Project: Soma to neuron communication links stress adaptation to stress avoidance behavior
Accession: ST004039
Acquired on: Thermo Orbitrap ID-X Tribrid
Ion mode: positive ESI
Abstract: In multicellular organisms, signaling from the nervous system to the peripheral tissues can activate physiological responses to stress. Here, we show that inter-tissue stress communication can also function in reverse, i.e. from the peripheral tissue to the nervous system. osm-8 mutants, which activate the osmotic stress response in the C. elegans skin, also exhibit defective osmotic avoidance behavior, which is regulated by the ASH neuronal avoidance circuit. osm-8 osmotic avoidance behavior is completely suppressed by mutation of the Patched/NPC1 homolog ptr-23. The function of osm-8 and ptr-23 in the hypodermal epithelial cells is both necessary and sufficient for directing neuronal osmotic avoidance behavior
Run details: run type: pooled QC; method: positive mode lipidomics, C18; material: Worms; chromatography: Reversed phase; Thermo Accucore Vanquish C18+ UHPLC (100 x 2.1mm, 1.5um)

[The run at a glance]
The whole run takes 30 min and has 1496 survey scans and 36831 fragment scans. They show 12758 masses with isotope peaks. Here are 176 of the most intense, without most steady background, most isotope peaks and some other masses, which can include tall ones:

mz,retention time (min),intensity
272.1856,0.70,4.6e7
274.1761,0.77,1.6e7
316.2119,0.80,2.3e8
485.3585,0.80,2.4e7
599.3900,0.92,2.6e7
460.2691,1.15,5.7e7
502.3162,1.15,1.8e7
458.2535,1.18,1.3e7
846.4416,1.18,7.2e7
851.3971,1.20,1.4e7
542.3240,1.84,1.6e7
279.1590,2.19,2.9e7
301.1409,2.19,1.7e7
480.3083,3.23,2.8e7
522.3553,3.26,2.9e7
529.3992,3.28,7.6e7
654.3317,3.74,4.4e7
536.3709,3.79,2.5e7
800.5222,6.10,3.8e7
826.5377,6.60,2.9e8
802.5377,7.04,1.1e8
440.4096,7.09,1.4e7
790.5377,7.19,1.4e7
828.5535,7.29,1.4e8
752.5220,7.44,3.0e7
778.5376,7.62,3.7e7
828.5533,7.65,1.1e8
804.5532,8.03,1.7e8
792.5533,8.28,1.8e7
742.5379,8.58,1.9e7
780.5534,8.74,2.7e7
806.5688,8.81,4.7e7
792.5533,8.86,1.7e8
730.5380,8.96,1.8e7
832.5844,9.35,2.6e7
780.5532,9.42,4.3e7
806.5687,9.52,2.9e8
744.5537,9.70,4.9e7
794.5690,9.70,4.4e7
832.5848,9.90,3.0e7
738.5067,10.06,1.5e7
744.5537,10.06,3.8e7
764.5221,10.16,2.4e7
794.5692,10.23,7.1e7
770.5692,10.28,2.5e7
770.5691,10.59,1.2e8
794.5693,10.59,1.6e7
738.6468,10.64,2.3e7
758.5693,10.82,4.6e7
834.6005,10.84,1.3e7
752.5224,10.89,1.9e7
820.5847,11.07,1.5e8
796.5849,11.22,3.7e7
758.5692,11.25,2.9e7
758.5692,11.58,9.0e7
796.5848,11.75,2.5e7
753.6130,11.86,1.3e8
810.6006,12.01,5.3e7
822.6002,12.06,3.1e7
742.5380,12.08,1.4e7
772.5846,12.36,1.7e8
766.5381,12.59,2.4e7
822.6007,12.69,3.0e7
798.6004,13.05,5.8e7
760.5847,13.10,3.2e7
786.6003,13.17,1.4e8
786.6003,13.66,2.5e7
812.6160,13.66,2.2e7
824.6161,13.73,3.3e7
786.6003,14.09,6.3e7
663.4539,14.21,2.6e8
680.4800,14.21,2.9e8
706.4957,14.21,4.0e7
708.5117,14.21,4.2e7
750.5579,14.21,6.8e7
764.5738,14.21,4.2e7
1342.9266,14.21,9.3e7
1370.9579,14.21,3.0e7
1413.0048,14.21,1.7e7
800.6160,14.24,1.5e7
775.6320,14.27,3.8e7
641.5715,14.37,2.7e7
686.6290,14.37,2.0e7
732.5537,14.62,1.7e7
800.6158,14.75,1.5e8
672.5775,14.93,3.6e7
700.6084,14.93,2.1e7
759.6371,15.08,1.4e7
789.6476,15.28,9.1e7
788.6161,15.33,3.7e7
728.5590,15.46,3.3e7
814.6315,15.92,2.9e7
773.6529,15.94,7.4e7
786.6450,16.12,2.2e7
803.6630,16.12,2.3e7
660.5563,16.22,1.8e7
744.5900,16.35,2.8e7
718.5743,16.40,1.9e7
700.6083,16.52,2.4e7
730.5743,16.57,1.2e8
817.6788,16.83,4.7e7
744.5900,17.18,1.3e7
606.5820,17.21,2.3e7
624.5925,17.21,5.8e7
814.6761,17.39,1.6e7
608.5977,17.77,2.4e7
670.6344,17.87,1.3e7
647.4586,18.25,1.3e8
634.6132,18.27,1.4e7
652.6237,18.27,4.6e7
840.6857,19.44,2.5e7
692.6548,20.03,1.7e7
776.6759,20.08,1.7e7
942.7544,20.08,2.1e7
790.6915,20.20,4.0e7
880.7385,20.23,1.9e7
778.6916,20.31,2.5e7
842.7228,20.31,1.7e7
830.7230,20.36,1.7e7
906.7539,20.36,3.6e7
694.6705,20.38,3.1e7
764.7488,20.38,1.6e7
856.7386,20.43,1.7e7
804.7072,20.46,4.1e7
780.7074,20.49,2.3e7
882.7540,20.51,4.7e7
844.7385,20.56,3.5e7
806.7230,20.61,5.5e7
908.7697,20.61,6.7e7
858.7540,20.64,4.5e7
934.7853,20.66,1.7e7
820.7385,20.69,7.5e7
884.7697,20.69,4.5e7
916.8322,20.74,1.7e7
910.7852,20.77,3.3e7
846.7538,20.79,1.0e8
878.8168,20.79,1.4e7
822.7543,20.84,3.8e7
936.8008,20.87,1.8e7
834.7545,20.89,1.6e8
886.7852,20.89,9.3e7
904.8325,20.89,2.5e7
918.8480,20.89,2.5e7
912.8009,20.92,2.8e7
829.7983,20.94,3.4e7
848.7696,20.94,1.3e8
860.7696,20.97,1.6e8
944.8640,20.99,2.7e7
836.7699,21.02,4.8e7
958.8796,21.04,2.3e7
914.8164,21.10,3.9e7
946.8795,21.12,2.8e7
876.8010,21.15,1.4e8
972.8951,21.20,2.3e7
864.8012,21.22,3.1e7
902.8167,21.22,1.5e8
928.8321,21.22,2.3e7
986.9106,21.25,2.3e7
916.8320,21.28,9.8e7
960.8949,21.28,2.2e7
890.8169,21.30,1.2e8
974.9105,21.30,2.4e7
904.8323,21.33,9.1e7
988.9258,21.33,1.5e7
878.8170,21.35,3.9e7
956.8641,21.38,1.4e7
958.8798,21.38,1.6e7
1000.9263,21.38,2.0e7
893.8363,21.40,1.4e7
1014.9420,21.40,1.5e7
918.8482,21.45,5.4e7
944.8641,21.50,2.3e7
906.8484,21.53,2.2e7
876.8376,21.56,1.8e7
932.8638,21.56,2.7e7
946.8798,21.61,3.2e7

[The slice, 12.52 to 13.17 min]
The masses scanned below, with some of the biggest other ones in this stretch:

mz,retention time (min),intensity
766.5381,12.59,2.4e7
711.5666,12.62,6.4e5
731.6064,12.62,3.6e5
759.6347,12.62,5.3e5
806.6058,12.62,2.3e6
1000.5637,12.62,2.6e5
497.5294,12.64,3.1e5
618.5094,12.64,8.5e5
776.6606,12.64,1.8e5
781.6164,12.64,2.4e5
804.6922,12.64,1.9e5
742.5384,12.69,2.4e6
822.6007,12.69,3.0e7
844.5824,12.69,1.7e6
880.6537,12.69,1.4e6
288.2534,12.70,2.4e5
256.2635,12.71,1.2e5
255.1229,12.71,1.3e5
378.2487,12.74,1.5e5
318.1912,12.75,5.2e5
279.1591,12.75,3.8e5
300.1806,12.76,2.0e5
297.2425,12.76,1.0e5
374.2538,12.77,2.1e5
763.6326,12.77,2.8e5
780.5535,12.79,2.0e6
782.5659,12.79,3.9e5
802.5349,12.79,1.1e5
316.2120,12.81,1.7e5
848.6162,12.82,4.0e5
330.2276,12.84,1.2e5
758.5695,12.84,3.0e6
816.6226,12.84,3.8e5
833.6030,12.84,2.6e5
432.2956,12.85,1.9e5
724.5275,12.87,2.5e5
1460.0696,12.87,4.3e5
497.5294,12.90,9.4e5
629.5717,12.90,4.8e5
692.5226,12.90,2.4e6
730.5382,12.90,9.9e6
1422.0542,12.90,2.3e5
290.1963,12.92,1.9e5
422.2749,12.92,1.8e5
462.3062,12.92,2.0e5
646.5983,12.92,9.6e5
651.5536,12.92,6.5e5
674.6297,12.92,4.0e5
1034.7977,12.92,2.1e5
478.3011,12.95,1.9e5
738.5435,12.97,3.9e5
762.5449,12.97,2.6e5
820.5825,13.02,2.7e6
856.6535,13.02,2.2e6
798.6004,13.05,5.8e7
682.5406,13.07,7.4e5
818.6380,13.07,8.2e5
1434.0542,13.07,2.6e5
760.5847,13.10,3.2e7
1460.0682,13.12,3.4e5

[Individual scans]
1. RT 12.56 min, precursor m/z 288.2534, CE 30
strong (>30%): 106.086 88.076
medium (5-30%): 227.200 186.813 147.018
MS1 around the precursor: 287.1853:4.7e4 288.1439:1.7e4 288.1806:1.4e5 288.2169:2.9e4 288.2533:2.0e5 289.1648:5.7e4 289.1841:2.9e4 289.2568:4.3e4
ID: Fragments: 106.086 C4H12NO2+, 88.076 C4H10NO+. [M+H]+ of C16H33NO3: Lauryl diethanolamide, CCCCCCCCCCCC(=O)N(CCO)CCO, or an isomer much like it. Confidence 0.97.
Chance of each structure for C16H33NO3 [M+H]+: Lauryl diethanolamide, CCCCCCCCCCCC(=O)N(CCO)CCO (0.16); none of these (0.84)

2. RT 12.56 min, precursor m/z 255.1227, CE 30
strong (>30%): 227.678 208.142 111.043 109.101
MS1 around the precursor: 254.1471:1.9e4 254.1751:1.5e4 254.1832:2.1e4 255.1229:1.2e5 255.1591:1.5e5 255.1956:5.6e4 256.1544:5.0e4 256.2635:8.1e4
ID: Best ion formula, uncertain: C13H19O5+. This ion alone may not settle the call. Confidence 0.89. The spectrum may be mixed.

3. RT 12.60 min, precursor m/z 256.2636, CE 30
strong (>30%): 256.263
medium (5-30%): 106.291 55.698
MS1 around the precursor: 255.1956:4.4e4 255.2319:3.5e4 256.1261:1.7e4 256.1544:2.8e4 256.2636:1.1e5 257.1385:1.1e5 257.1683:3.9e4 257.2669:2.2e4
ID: Ion formula C16H34NO+; adduct and structure open. May be an in-source fragment.

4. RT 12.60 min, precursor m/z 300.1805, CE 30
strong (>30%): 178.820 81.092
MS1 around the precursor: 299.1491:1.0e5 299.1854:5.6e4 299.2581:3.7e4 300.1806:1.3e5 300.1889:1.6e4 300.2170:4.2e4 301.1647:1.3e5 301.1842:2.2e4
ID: Best ion formula, uncertain: C15H26NO5+. This ion alone may not settle the call. Much of the strong signal is not assigned to this ion.

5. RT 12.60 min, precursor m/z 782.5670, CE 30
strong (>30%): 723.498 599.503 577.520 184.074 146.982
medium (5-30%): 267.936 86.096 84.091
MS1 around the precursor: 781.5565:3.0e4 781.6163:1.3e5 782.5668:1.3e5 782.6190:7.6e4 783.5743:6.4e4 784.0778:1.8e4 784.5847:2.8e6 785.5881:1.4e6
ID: Fragment formulas: 599.503 C39H67O4+, 577.520 C37H69O4+, 146.982 C2H5NaO4P+, 86.096 C5H12N+. [M+Na]+ of PC 34:1, C42H82NO8P. Confidence 0.96.

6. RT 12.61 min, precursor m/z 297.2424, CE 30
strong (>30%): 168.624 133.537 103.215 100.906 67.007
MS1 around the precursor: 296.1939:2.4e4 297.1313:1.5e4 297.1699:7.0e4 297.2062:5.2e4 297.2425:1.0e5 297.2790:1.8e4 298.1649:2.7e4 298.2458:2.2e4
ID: Best ion formula, uncertain: C18H33O3+. This scan alone may not settle the call. Much of the strong signal is not assigned to this ion. The spectrum may be mixed.

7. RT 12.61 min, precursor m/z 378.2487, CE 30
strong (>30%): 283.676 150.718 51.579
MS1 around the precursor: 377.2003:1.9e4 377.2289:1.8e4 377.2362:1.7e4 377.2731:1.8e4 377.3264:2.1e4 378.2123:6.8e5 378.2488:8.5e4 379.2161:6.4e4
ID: Ion formula C18H36NO7+; adduct and structure open. This scan alone may not settle the call. Much of the strong signal is not assigned to this ion. The spectrum may be mixed.

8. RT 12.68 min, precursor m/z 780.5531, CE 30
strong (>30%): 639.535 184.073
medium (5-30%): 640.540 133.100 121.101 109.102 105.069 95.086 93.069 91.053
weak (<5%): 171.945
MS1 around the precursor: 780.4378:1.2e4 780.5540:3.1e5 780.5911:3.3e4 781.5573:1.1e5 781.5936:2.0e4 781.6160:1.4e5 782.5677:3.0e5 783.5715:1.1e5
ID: Ion formula C44H79NO8P+; adduct and structure open. Confidence 1.00.

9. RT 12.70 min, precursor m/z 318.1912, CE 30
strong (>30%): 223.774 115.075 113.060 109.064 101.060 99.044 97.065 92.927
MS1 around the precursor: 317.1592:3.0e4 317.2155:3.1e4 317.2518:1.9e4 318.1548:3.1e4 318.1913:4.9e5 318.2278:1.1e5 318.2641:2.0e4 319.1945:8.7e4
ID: Assigned product ions: 113.060 C6H9O2+, 99.044 C5H7O2+. Best ion formula, uncertain: C15H28NO6+. Confidence 0.87.

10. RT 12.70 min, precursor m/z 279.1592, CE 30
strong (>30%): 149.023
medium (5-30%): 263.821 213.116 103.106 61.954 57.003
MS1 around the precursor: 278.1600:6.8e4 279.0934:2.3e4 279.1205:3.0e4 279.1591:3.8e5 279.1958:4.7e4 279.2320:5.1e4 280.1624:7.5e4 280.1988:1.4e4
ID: Ion formula C16H23O4+; adduct and structure open. Confidence 0.92.
Chance of each structure for C16H22O4 [M+H]+: Diisobutyl phthalate, CC(C)COC(=O)c1ccccc1C(=O)OCC(C)C (0.15); Dibutyl phthalate, CCCCOC(=O)c1ccccc1C(=O)OCCCC (0.06); Octyl hydrogen phthalate, CCCCCCCCOC(=O)c1ccccc1C(=O)O (0.06); none of these (0.73)

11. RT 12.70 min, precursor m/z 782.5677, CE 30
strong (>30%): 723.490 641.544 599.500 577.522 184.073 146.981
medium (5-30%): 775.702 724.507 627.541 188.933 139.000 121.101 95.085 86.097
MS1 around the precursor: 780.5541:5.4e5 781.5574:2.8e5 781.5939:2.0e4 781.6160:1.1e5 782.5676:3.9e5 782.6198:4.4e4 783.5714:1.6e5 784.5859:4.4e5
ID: Assigned ions: 599.500 C37H68NaO4+, 146.981 C2H5NaO4P+, 95.085 C7H11+, 86.097 C5H12N+. Ion formula C42H82NNaO8P+; adduct and structure open. Confidence 0.97. Likely class: Glycerophospholipids.

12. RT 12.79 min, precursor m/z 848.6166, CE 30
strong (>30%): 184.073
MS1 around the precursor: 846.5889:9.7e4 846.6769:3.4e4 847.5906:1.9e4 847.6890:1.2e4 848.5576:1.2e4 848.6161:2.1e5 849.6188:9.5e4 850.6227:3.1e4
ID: Ion C49H87NO8P+, likely [M+H]+ of C49H86NO8P; structure open. Confidence 0.97.

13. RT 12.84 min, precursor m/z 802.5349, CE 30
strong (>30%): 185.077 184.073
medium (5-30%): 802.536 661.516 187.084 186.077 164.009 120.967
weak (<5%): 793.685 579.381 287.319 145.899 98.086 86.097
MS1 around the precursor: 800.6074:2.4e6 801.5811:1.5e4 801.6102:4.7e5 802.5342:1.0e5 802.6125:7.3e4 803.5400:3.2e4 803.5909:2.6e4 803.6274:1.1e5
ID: Ion formula C44H78NNaO8P+; adduct and structure open. This ion alone may not settle the call. Confidence 0.98.

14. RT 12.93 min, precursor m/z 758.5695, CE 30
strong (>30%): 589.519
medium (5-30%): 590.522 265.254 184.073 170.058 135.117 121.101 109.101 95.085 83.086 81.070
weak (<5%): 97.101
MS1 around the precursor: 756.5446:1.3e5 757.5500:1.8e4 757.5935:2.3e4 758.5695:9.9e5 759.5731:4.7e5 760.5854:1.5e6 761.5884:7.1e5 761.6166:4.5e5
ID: Ion C42H81NO8P+, likely [M+H]+ of C42H80NO8P; structure open. Confidence 1.00.
Chance of each structure for C42H80NO8P [M+H]+: CCCCCCCC=CCCCCCCCC(=O)OCC(COP(=O)(O)OCCN(C)C)OC(=O)CCCCCCCC=CCCCCCCCC (in silico) (0.08); PE-NMe2(20:2(11Z,14Z)/15:0), CCCCCC=CCC=CCCCCCCCCCC(=O)OCC(COP(=O)(O)OCCN(C)C)OC(=O)CCCCCCCCCCCCCC (0.04); CCCCCCCC=CCCCCCCCC(=O)OC(COC(=O)CCCCCCCC=CCCCCCCCC)COP(=O)(O)OCCN(C)C (in silico) (0.03); none of these (0.85)

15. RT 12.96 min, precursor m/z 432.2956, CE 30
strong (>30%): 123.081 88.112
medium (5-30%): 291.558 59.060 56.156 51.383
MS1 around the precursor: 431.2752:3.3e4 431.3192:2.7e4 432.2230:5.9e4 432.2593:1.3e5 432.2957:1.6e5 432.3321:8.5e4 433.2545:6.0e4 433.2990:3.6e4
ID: Best ion formula, uncertain: C22H42NO7+. This scan alone may not settle the call. Confidence 0.71. The spectrum may be mixed.

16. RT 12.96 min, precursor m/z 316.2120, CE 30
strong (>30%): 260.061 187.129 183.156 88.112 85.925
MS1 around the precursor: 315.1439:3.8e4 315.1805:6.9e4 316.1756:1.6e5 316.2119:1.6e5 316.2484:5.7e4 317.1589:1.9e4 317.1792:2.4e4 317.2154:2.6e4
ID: Best ion formula, uncertain: C16H30NO5+. Much of the strong signal is not assigned to this ion. The spectrum may be mixed.

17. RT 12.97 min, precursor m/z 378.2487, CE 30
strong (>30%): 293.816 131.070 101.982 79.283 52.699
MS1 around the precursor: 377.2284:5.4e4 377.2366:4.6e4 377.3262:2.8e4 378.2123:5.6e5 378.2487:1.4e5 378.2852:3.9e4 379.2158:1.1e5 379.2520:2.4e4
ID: Best ion formula, uncertain: C18H36NO7+. This scan alone may not settle the call. Much of the strong signal is not assigned to this ion. The spectrum may be mixed.

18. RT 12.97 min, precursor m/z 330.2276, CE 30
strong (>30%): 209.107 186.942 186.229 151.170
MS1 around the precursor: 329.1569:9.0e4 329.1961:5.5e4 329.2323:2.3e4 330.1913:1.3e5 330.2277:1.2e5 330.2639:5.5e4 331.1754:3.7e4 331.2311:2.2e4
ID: Best ion formula, uncertain: C17H32NO5+. This scan alone may not settle the call. Much of the strong signal is not assigned to this ion. The spectrum may be mixed.

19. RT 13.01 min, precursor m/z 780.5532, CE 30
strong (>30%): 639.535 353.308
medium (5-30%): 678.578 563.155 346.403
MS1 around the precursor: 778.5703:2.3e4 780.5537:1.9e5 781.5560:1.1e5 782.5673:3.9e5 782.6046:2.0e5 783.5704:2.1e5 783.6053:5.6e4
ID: Ion formula C42H80NNaO8P+; adduct and structure open. This ion alone may not settle the call.

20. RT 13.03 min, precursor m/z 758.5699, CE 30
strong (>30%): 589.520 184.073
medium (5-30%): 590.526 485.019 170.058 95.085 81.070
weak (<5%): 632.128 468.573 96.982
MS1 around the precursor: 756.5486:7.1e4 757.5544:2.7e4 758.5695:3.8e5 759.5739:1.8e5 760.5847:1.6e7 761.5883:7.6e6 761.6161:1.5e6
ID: Ion C42H81NO8P+, likely [M+H]+ of C42H80NO8P; structure open. Confidence 0.97.
Chance of each structure for C42H80NO8P [M+H]+: PE-NMe2(20:2(11Z,14Z)/15:0), CCCCCC=CCC=CCCCCCCCCCC(=O)OCC(COP(=O)(O)OCCN(C)C)OC(=O)CCCCCCCCCCCCCC (0.28); PE-NMe2(15:0/20:2(11Z,14Z)), CCCCCC=CCC=CCCCCCCCCCC(=O)OC(COC(=O)CCCCCCCCCCCCCC)COP(=O)(O)OCCN(C)C (0.24); none of these (0.48)

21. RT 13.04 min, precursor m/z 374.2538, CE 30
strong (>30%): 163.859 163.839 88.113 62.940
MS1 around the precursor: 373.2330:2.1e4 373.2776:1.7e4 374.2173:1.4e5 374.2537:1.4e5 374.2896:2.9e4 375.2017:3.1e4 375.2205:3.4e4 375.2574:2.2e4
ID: Best ion formula, uncertain: C19H36NO6+. This scan alone may not settle the call. Much of the strong signal is not assigned to this ion. The spectrum may be mixed.

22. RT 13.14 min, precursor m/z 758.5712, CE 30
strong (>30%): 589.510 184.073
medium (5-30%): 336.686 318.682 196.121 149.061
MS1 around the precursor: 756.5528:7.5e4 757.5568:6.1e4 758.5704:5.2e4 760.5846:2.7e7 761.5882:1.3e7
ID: PC 34:2, C42H80NO8P, [M+H]+; phosphatidylcholine by its class-specific fragments.

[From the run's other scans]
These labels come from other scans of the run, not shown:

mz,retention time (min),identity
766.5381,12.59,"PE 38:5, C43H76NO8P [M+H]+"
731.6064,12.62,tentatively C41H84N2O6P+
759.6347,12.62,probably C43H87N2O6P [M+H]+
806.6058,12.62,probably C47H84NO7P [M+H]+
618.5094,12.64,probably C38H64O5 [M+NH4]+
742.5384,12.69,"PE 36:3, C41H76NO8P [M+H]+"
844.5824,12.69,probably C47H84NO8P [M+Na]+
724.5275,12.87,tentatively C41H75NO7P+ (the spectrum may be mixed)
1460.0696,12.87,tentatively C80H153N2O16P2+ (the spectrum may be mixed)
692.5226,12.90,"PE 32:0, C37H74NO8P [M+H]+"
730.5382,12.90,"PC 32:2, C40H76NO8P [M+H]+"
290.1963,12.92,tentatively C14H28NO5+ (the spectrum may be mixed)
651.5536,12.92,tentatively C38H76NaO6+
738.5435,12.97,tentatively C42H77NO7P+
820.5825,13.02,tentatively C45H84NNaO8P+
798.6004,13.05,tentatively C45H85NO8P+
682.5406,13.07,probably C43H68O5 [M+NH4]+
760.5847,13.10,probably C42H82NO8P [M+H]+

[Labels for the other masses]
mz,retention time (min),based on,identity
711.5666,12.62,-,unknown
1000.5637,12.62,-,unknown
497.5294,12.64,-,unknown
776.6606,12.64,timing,probably [M+NH4]+ of the molecule that gives 759.6347 (C43H87N2O6P)
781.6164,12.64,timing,probably [M+Na]+ of the molecule that gives 759.6347 (C43H87N2O6P)
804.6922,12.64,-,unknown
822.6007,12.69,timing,probably [M+H]+ of the molecule that gives 844.5824 (C47H84NO8P)
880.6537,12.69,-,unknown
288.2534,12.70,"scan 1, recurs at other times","Lauryl diethanolamide or an isomer, C16H33NO3 [M+H]+, usually a lab contaminant (perhaps background, or a peak's tail)"
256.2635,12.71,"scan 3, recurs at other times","probably C16H34NO+ (perhaps background, or a peak's tail)"
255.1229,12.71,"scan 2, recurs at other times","tentatively C13H19O5+ (the spectrum may be mixed) (perhaps background, or a peak's tail)"
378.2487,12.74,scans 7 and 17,probably C18H36NO7+ (the spectrum may be mixed)
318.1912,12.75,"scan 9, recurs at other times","tentatively C15H28NO6+ (perhaps background, or a peak's tail)"
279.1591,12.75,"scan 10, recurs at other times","C16H23O4+ (perhaps background, or a peak's tail)"
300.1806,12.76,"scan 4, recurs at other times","tentatively C15H26NO5+ (the spectrum may be mixed) (perhaps background, or a peak's tail)"
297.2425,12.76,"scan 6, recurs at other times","tentatively C18H33O3+ (the spectrum may be mixed) (perhaps background, or a peak's tail)"
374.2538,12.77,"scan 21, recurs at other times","tentatively C19H36NO6+ (the spectrum may be mixed) (perhaps background, or a peak's tail)"
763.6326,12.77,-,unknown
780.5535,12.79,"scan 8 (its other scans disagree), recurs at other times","C44H79NO8P+ (perhaps background, or a peak's tail)"
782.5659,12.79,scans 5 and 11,"PC 34:1, C42H82NO8P [M+Na]+"
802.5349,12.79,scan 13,probably C44H78NNaO8P+
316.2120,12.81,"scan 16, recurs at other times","tentatively C16H30NO5+ (the spectrum may be mixed) (perhaps background, or a peak's tail)"
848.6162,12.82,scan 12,probably C49H86NO8P [M+H]+
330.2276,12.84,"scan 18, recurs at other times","tentatively C17H32NO5+ (the spectrum may be mixed) (perhaps background, or a peak's tail)"
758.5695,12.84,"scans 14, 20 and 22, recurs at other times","PC 34:2, C42H80NO8P [M+H]+ (perhaps background, or a peak's tail)"
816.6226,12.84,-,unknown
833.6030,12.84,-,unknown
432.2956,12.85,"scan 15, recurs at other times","tentatively C22H42NO7+ (the spectrum may be mixed) (perhaps background, or a peak's tail)"
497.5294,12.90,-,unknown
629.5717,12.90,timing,probably [M+H]+ of the molecule that gives 651.5536 (tentatively C38H76O6)
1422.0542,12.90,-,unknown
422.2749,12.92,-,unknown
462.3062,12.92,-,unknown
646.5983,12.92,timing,probably [M+NH4]+ of the molecule that gives 651.5536 (tentatively C38H76O6)
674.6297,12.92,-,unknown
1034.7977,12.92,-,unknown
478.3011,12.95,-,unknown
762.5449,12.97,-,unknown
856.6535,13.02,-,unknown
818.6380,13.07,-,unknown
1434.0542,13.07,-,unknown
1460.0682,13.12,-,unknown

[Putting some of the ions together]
- At 12.62 min, 3 masses probably come from one molecule, C43H87N2O6P: 759.6347 [M+H]+, 781.6164 [M+Na]+ and 776.6606 [M+NH4]+.
- At 12.69 min, 2 masses probably come from one molecule, C47H84NO8P: 844.5824 [M+Na]+ and 822.6007 [M+H]+.
- At 12.92 min, 3 masses probably come from one molecule, C38H76O6: 651.5536 [M+Na]+, 629.5717 [M+H]+ and 646.5983 [M+NH4]+.